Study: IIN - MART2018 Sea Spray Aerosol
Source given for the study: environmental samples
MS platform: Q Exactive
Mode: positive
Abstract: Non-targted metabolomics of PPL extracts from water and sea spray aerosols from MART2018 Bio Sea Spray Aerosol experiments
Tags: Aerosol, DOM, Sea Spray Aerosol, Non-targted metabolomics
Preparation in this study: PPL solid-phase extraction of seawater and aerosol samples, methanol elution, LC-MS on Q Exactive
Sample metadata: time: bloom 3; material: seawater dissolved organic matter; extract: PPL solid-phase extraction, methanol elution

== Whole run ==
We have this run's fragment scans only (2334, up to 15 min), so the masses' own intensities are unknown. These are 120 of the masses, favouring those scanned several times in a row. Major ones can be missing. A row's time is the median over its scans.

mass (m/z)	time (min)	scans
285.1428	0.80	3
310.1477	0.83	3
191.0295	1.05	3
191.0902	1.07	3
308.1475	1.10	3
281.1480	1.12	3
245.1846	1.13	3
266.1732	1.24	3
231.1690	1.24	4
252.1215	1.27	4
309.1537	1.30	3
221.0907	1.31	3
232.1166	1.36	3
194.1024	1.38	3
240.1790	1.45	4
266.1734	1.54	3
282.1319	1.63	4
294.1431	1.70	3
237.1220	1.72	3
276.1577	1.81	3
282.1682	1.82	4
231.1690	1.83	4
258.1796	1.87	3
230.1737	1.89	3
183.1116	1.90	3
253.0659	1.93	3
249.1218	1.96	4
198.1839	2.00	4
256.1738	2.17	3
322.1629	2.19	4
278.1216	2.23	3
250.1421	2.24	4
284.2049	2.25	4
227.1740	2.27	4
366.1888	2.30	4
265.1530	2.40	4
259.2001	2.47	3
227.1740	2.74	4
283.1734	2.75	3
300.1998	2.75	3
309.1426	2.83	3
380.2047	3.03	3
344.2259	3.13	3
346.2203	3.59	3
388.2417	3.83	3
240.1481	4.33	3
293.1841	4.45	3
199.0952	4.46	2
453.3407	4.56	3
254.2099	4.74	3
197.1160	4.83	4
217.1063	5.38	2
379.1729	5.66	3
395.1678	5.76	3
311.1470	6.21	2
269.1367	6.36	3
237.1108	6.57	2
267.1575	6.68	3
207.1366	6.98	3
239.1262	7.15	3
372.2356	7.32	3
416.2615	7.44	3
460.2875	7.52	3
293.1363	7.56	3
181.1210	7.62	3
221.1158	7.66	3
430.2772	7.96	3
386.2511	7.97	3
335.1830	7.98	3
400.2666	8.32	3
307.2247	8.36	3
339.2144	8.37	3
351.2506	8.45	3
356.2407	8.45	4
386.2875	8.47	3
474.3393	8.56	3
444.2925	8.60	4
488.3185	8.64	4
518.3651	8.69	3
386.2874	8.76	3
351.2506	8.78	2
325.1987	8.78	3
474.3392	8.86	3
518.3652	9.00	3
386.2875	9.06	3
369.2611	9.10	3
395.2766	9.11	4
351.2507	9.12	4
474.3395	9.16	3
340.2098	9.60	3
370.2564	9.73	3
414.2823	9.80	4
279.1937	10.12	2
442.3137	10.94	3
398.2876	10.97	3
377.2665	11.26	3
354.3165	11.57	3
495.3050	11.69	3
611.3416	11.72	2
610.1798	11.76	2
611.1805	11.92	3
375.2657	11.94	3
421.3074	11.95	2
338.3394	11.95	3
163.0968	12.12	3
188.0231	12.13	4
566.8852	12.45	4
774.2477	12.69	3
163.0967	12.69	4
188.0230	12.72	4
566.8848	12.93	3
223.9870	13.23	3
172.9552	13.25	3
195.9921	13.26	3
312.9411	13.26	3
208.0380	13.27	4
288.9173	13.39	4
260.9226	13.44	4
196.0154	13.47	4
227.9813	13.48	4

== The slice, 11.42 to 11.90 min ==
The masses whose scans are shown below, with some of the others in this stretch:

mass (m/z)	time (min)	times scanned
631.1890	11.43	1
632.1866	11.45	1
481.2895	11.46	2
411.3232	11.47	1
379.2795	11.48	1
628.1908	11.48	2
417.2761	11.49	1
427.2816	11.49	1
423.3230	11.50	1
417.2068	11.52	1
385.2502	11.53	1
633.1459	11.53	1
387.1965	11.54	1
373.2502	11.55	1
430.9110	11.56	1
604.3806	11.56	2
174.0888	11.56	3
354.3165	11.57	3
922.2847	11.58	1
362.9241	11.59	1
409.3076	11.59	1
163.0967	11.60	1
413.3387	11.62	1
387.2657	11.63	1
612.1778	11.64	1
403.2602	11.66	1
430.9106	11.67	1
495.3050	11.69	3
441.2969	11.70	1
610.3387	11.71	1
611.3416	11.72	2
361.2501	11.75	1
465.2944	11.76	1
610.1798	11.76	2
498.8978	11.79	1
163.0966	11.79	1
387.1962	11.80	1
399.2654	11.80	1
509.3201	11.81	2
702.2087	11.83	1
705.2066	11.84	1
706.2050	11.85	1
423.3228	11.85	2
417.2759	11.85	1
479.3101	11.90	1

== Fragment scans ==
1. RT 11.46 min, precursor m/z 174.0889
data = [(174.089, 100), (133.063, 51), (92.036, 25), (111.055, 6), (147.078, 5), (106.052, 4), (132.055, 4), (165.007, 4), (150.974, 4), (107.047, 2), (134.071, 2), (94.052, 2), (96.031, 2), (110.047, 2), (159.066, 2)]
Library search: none. No formula scored well. By mass alone: 132.055 C7H6N3+.

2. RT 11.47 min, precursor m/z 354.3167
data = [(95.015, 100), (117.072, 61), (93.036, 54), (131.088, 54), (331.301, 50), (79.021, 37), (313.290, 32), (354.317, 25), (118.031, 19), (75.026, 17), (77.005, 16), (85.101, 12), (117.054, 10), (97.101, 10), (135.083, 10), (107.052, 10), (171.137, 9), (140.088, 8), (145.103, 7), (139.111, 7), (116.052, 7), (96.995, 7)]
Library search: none. No formula scored well. By mass alone: 139.111 C9H15O+, 117.054 C5H9O3+, 97.101 C7H13+, 85.101 C6H13+.

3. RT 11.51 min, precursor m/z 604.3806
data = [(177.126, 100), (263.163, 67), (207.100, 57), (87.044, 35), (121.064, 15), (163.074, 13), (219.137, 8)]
Likely Cc1cc(CCC(=O)OCCOCCOCCOC(=O)CCc2cc(C)c(O)c(C(C)(C)C)c2)cc(C(C)(C)C)c1O (C34H50O8, [M+NH4]+). Likely class: Benzene and substituted derivatives.
Structure candidates for C34H50O8 [M+NH4]+, most likely first: Cc1cc(CCC(=O)OCCOCCOCCOC(=O)CCc2cc(C)c(O)c(C(C)(C)C)c2)cc(C(C)(C)C)c1O 0.85; other 0.15
Fragment ions: 263.163 C16H23O3+ from *CCOC(=O)CCc1cc(C)c(O)c(C(C)(C)C)c1; 219.137 C14H19O2+ from *C(=O)CCc1cc(C)c(O)c(C(C)(C)C)c1; 207.100 C12H15O3+; 177.126 C12H17O+ from *Cc1cc(C)c(O)c(C(C)(C)C)c1; 163.074 C10H11O2+; 121.064 C8H9O+; 87.044 C4H7O2+

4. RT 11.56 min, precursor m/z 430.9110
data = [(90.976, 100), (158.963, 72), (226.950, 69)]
Likely salt cluster ion.

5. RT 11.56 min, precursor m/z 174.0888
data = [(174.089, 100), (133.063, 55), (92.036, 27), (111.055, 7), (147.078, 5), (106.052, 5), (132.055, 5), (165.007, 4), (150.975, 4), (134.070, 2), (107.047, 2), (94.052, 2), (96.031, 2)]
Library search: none. No formula scored well. By mass alone: 132.055 C7H6N3+.

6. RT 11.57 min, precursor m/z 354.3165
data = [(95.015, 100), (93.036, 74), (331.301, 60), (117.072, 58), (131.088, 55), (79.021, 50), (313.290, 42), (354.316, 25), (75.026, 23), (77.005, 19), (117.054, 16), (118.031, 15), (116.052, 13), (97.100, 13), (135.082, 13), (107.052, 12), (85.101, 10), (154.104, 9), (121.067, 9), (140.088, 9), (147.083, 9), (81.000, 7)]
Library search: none. No formula scored well. By mass alone: 117.054 C5H9O3+, 97.100 C7H13+, 85.101 C6H13+.

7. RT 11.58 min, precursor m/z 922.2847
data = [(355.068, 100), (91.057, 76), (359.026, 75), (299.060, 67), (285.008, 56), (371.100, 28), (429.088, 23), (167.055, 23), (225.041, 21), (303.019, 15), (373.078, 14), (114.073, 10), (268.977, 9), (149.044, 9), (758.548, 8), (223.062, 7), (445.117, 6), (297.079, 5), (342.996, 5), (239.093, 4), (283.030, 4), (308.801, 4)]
Likely siloxane background ion.

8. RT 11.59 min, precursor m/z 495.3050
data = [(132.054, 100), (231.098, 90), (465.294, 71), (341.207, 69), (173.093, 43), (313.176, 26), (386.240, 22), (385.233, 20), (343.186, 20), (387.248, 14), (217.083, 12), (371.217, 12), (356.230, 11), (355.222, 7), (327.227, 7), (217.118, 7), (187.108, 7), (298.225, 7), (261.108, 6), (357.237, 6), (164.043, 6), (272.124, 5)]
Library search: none. Candidate ion formulas, none certain: C29H44NaO5+, score 0.11. Losses from the precursor: CH2O to 465.294.

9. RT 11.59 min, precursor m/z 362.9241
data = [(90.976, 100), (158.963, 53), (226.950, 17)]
Likely salt cluster ion.

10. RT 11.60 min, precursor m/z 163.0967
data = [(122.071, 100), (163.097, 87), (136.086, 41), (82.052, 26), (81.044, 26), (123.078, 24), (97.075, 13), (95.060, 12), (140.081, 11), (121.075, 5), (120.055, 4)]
Composition C8H11N4+; not identified further.
Fragment ions: 163.097 C8H11N4+ precursor; 136.086 C7H10N3+ loss of HCN; 123.078 C6H9N3+•; 122.071 C6H8N3+ loss of C2H3N; 121.075 C7H9N2+ loss of CH2N2; 97.075 C5H9N2+ loss of C3H2N2; 95.060 C5H7N2+ loss of C3H4N2; 81.044 C4H5N2+ loss of C4H6N2

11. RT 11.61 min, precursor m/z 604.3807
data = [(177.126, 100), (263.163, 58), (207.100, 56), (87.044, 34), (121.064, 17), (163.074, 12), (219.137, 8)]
Likely Cc1cc(CCC(=O)OCCOCCOCCOC(=O)CCc2cc(C)c(O)c(C(C)(C)C)c2)cc(C(C)(C)C)c1O (C34H50O8, [M+NH4]+).
Structure candidates for C34H50O8 [M+NH4]+, most likely first: Cc1cc(CCC(=O)OCCOCCOCCOC(=O)CCc2cc(C)c(O)c(C(C)(C)C)c2)cc(C(C)(C)C)c1O 0.85; other 0.15
Fragment ions: 263.163 C16H23O3+ from *CCOC(=O)CCc1cc(C)c(O)c(C(C)(C)C)c1; 219.137 C14H19O2+ from *C(=O)CCc1cc(C)c(O)c(C(C)(C)C)c1; 207.100 C12H15O3+; 177.126 C12H17O+ from *Cc1cc(C)c(O)c(C(C)(C)C)c1; 163.074 C10H11O2+; 121.064 C8H9O+; 87.044 C4H7O2+

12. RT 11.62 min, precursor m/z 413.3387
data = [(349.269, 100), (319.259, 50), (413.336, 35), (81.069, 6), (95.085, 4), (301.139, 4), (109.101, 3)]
Tentative composition C28H45O2+.

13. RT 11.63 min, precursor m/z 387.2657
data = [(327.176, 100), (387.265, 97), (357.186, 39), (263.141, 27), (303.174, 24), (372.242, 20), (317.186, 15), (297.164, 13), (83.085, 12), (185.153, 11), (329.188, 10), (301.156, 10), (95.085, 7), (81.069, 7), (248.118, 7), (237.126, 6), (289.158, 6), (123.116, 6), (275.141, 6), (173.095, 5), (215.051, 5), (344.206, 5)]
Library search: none. No formula scored well. By mass alone: 123.116 C9H15+, 95.085 C7H11+, 83.085 C6H11+, 81.069 C6H9+.

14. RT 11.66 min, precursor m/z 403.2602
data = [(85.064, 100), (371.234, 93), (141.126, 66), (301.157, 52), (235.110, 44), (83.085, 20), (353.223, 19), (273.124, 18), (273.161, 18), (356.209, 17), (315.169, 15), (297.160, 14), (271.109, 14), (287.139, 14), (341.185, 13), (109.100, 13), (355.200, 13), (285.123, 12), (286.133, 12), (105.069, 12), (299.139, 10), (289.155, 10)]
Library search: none. Candidate ion formulas, none certain: C28H35O2+, score 0.64; C20H39N2O4S+, score 0.36. Assuming C28H35O2+: fragment formulas: 371.234 C27H31O+, 301.157 C22H21O+, 235.110 C17H15O+, 141.126 C9H17O+, 109.100 C8H13+, 105.069 C8H9+, 85.064 C5H9O+, 83.085 C6H11+. Losses from the precursor: CH4O to 371.234.

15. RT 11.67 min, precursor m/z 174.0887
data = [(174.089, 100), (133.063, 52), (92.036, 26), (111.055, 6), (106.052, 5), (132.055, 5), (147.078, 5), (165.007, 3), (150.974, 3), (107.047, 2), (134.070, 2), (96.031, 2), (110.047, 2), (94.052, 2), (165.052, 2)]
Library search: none. No formula scored well. By mass alone: 132.055 C7H6N3+.

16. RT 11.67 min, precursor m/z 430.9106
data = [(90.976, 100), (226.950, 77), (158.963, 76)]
Likely salt cluster ion.

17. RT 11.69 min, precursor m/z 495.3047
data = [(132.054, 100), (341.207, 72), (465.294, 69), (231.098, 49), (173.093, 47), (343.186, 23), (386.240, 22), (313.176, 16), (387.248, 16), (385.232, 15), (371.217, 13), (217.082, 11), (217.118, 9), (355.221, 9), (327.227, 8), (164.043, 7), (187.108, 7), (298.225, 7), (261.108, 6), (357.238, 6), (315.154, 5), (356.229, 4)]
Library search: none. Candidate ion formulas, none certain: C29H44NaO5+, score 0.11. Losses from the precursor: CH2O to 465.294.

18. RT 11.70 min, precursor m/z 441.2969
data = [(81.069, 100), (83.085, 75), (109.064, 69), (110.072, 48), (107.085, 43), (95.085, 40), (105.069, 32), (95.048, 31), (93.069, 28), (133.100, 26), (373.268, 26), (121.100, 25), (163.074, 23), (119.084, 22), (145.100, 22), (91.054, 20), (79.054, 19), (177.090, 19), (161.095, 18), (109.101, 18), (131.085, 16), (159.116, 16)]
Tentative composition C28H41O4+.
Fragment ions: 177.090 C11H13O2+; 163.074 C10H11O2+; 161.095 C11H13O+; 159.116 C12H15+; 145.100 C11H13+; 133.100 C10H13+; 131.085 C10H11+; 121.100 C9H13+; 119.084 C9H11+; 109.101 C8H13+; 109.064 C7H9O+; 107.085 C8H11+; 105.069 C8H9+; 95.085 C7H11+; 95.048 C6H7O+; 93.069 C7H9+; 91.054 C7H7+; 83.085 C6H11+; 81.069 C6H9+; 79.054 C6H7+

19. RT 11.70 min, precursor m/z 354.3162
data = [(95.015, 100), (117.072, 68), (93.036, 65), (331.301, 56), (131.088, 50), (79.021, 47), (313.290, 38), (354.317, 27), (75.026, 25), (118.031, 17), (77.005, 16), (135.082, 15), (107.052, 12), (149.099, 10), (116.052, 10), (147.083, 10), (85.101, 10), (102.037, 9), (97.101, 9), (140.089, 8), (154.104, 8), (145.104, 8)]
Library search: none. No formula scored well. By mass alone: 97.101 C7H13+, 85.101 C6H13+.

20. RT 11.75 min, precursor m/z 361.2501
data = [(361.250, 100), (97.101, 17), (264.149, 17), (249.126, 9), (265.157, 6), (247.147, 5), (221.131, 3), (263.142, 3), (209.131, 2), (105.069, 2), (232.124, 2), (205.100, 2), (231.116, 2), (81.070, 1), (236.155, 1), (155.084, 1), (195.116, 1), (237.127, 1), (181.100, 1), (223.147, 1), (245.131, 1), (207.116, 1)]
Precursor ion composition C26H33O+; no structure assigned.
Fragment ions: 361.250 C26H33O+ precursor; 265.157 C19H21O+ loss of C7H12; 264.149 C19H20O+•; 263.142 C19H19O+ loss of C7H14; 249.126 C18H17O+; 247.147 C19H19+; 245.131 C19H17+; 237.127 C17H17O+; 231.116 C18H15+; 223.147 C17H19+; 221.131 C17H17+; 209.131 C16H17+; 207.116 C16H15+; 205.100 C16H13+; 195.116 C15H15+; 181.100 C14H13+; 155.084 C12H11+; 105.069 C8H9+; 97.101 C7H13+; 81.070 C6H9+

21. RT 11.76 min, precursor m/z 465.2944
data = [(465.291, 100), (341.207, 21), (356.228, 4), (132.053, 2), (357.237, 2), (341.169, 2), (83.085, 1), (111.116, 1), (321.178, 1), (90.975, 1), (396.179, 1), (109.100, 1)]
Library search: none. Candidate ion formulas, none certain: C28H42NaO4+, score 0.10. By mass alone: 111.116 C8H15+, 83.085 C6H11+.

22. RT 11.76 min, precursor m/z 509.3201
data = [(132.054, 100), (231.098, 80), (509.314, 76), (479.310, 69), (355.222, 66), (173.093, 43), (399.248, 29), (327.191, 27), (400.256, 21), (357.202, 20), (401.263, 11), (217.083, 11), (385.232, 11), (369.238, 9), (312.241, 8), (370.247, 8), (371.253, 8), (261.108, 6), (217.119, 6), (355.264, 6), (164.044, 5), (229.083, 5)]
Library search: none. Candidate ion formulas, none certain: C30H46NaO5+, score 0.12. Losses from the precursor: CH2O to 479.310. By mass alone: 164.044 C7H6N3O2+.

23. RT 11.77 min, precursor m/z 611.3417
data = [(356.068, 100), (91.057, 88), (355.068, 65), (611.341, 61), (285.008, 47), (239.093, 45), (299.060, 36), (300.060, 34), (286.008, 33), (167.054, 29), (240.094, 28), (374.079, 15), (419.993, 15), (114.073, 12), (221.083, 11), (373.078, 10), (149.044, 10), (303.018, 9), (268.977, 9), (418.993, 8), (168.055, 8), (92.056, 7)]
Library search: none. No formula scored well. By mass alone: 168.055 C10H6N3+, 149.044 C5H9O5+.

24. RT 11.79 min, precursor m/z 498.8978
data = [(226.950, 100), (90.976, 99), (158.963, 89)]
Likely salt cluster ion.

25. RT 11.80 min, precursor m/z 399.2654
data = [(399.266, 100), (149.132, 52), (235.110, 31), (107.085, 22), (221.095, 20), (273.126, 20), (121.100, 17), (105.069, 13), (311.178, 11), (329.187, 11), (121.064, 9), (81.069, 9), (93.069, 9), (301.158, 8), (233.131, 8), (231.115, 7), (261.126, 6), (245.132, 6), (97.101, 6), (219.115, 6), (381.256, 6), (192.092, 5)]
Level 4: C29H35O+.
Fragment ions: 399.266 C29H35O+ precursor; 381.256 C29H33+ loss of H2O; 329.187 C24H25O+ loss of C5H10; 311.178 C24H23+ loss of C5H12O; 301.158 C22H21O+ loss of C7H14; 273.126 C20H17O+; 261.126 C19H17O+; 245.132 C19H17+; 235.110 C17H15O+; 233.131 C18H17+; 231.115 C18H15+; 221.095 C16H13O+; 219.115 C17H15+; 192.092 C15H12+•; 149.132 C11H17+; 121.100 C9H13+; 121.064 C8H9O+; 107.085 C8H11+; 105.069 C8H9+; 97.101 C7H13+; 93.069 C7H9+; 81.069 C6H9+

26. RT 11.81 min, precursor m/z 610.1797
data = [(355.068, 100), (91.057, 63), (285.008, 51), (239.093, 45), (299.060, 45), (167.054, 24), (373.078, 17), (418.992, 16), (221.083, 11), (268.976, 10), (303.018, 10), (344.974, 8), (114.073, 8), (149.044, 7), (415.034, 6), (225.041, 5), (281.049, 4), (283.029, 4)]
Likely siloxane background ion.

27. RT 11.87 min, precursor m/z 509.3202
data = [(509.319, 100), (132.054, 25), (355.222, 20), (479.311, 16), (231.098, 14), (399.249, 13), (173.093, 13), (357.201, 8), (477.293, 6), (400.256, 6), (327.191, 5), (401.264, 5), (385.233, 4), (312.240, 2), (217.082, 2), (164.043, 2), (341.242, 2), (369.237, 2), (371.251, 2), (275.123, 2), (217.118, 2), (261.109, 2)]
Tentative composition C30H46NaO5+.
Fragment ions: 509.319 C30H46NaO5+ precursor; 479.311 C29H44NaO4+ loss of CH2O; 477.293 C29H42NaO4+ loss of CH4O; 401.264 C23H38NaO4+; 400.256 C23H37NaO4+•; 399.249 C23H36NaO4+; 385.233 C22H34NaO4+; 369.237 C22H34NaO3+; 357.201 C20H30NaO4+; 355.222 C21H32NaO3+; 327.191 C19H28NaO3+; 275.123 C14H20NaO4+; 261.109 C13H18NaO4+; 231.098 C12H16NaO3+; 217.118 C12H18NaO2+; 217.082 C11H14NaO3+; 173.093 C10H14NaO+

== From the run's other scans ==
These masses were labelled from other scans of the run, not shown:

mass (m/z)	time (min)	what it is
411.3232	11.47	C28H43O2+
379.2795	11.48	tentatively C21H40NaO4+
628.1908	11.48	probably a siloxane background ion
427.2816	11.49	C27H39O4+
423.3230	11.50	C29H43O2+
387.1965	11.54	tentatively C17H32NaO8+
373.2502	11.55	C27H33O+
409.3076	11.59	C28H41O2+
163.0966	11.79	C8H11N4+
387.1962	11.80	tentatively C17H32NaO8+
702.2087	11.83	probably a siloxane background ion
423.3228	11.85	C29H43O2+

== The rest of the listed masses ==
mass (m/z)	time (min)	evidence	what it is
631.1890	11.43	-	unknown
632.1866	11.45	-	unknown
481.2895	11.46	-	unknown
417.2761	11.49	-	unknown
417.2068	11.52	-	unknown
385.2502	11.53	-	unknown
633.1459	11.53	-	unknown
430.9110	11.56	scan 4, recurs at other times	probably a salt cluster ion (perhaps background, or a peak's tail)
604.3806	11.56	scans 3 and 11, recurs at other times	likely Cc1cc(CCC(=O)OCCOCCOCCOC(=O)CCc2cc(C)c(O)c(C(C)(C)C)c2)cc(C(C)(C)C)c1O, C34H50O8 [M+NH4]+, usually a lab contaminant (perhaps background, or a peak's tail)
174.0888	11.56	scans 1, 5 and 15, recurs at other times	unknown (perhaps background, or a peak's tail)
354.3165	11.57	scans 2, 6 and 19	unknown
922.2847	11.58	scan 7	probably a siloxane background ion
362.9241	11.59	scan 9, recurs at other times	probably a salt cluster ion (perhaps background, or a peak's tail)
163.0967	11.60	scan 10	C8H11N4+
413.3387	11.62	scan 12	tentatively C28H45O2+
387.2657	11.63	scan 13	unknown
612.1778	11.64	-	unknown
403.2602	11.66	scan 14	unknown
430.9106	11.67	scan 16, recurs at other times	probably a salt cluster ion (perhaps background, or a peak's tail)
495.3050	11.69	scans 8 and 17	unknown
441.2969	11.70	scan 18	tentatively C28H41O4+
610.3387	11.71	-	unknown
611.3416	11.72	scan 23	unknown
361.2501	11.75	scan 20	C26H33O+
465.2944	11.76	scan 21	unknown
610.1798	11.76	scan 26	probably a siloxane background ion
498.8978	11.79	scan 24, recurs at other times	probably a salt cluster ion (perhaps background, or a peak's tail)
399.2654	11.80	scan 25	C29H35O+
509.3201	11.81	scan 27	tentatively C30H46NaO5+
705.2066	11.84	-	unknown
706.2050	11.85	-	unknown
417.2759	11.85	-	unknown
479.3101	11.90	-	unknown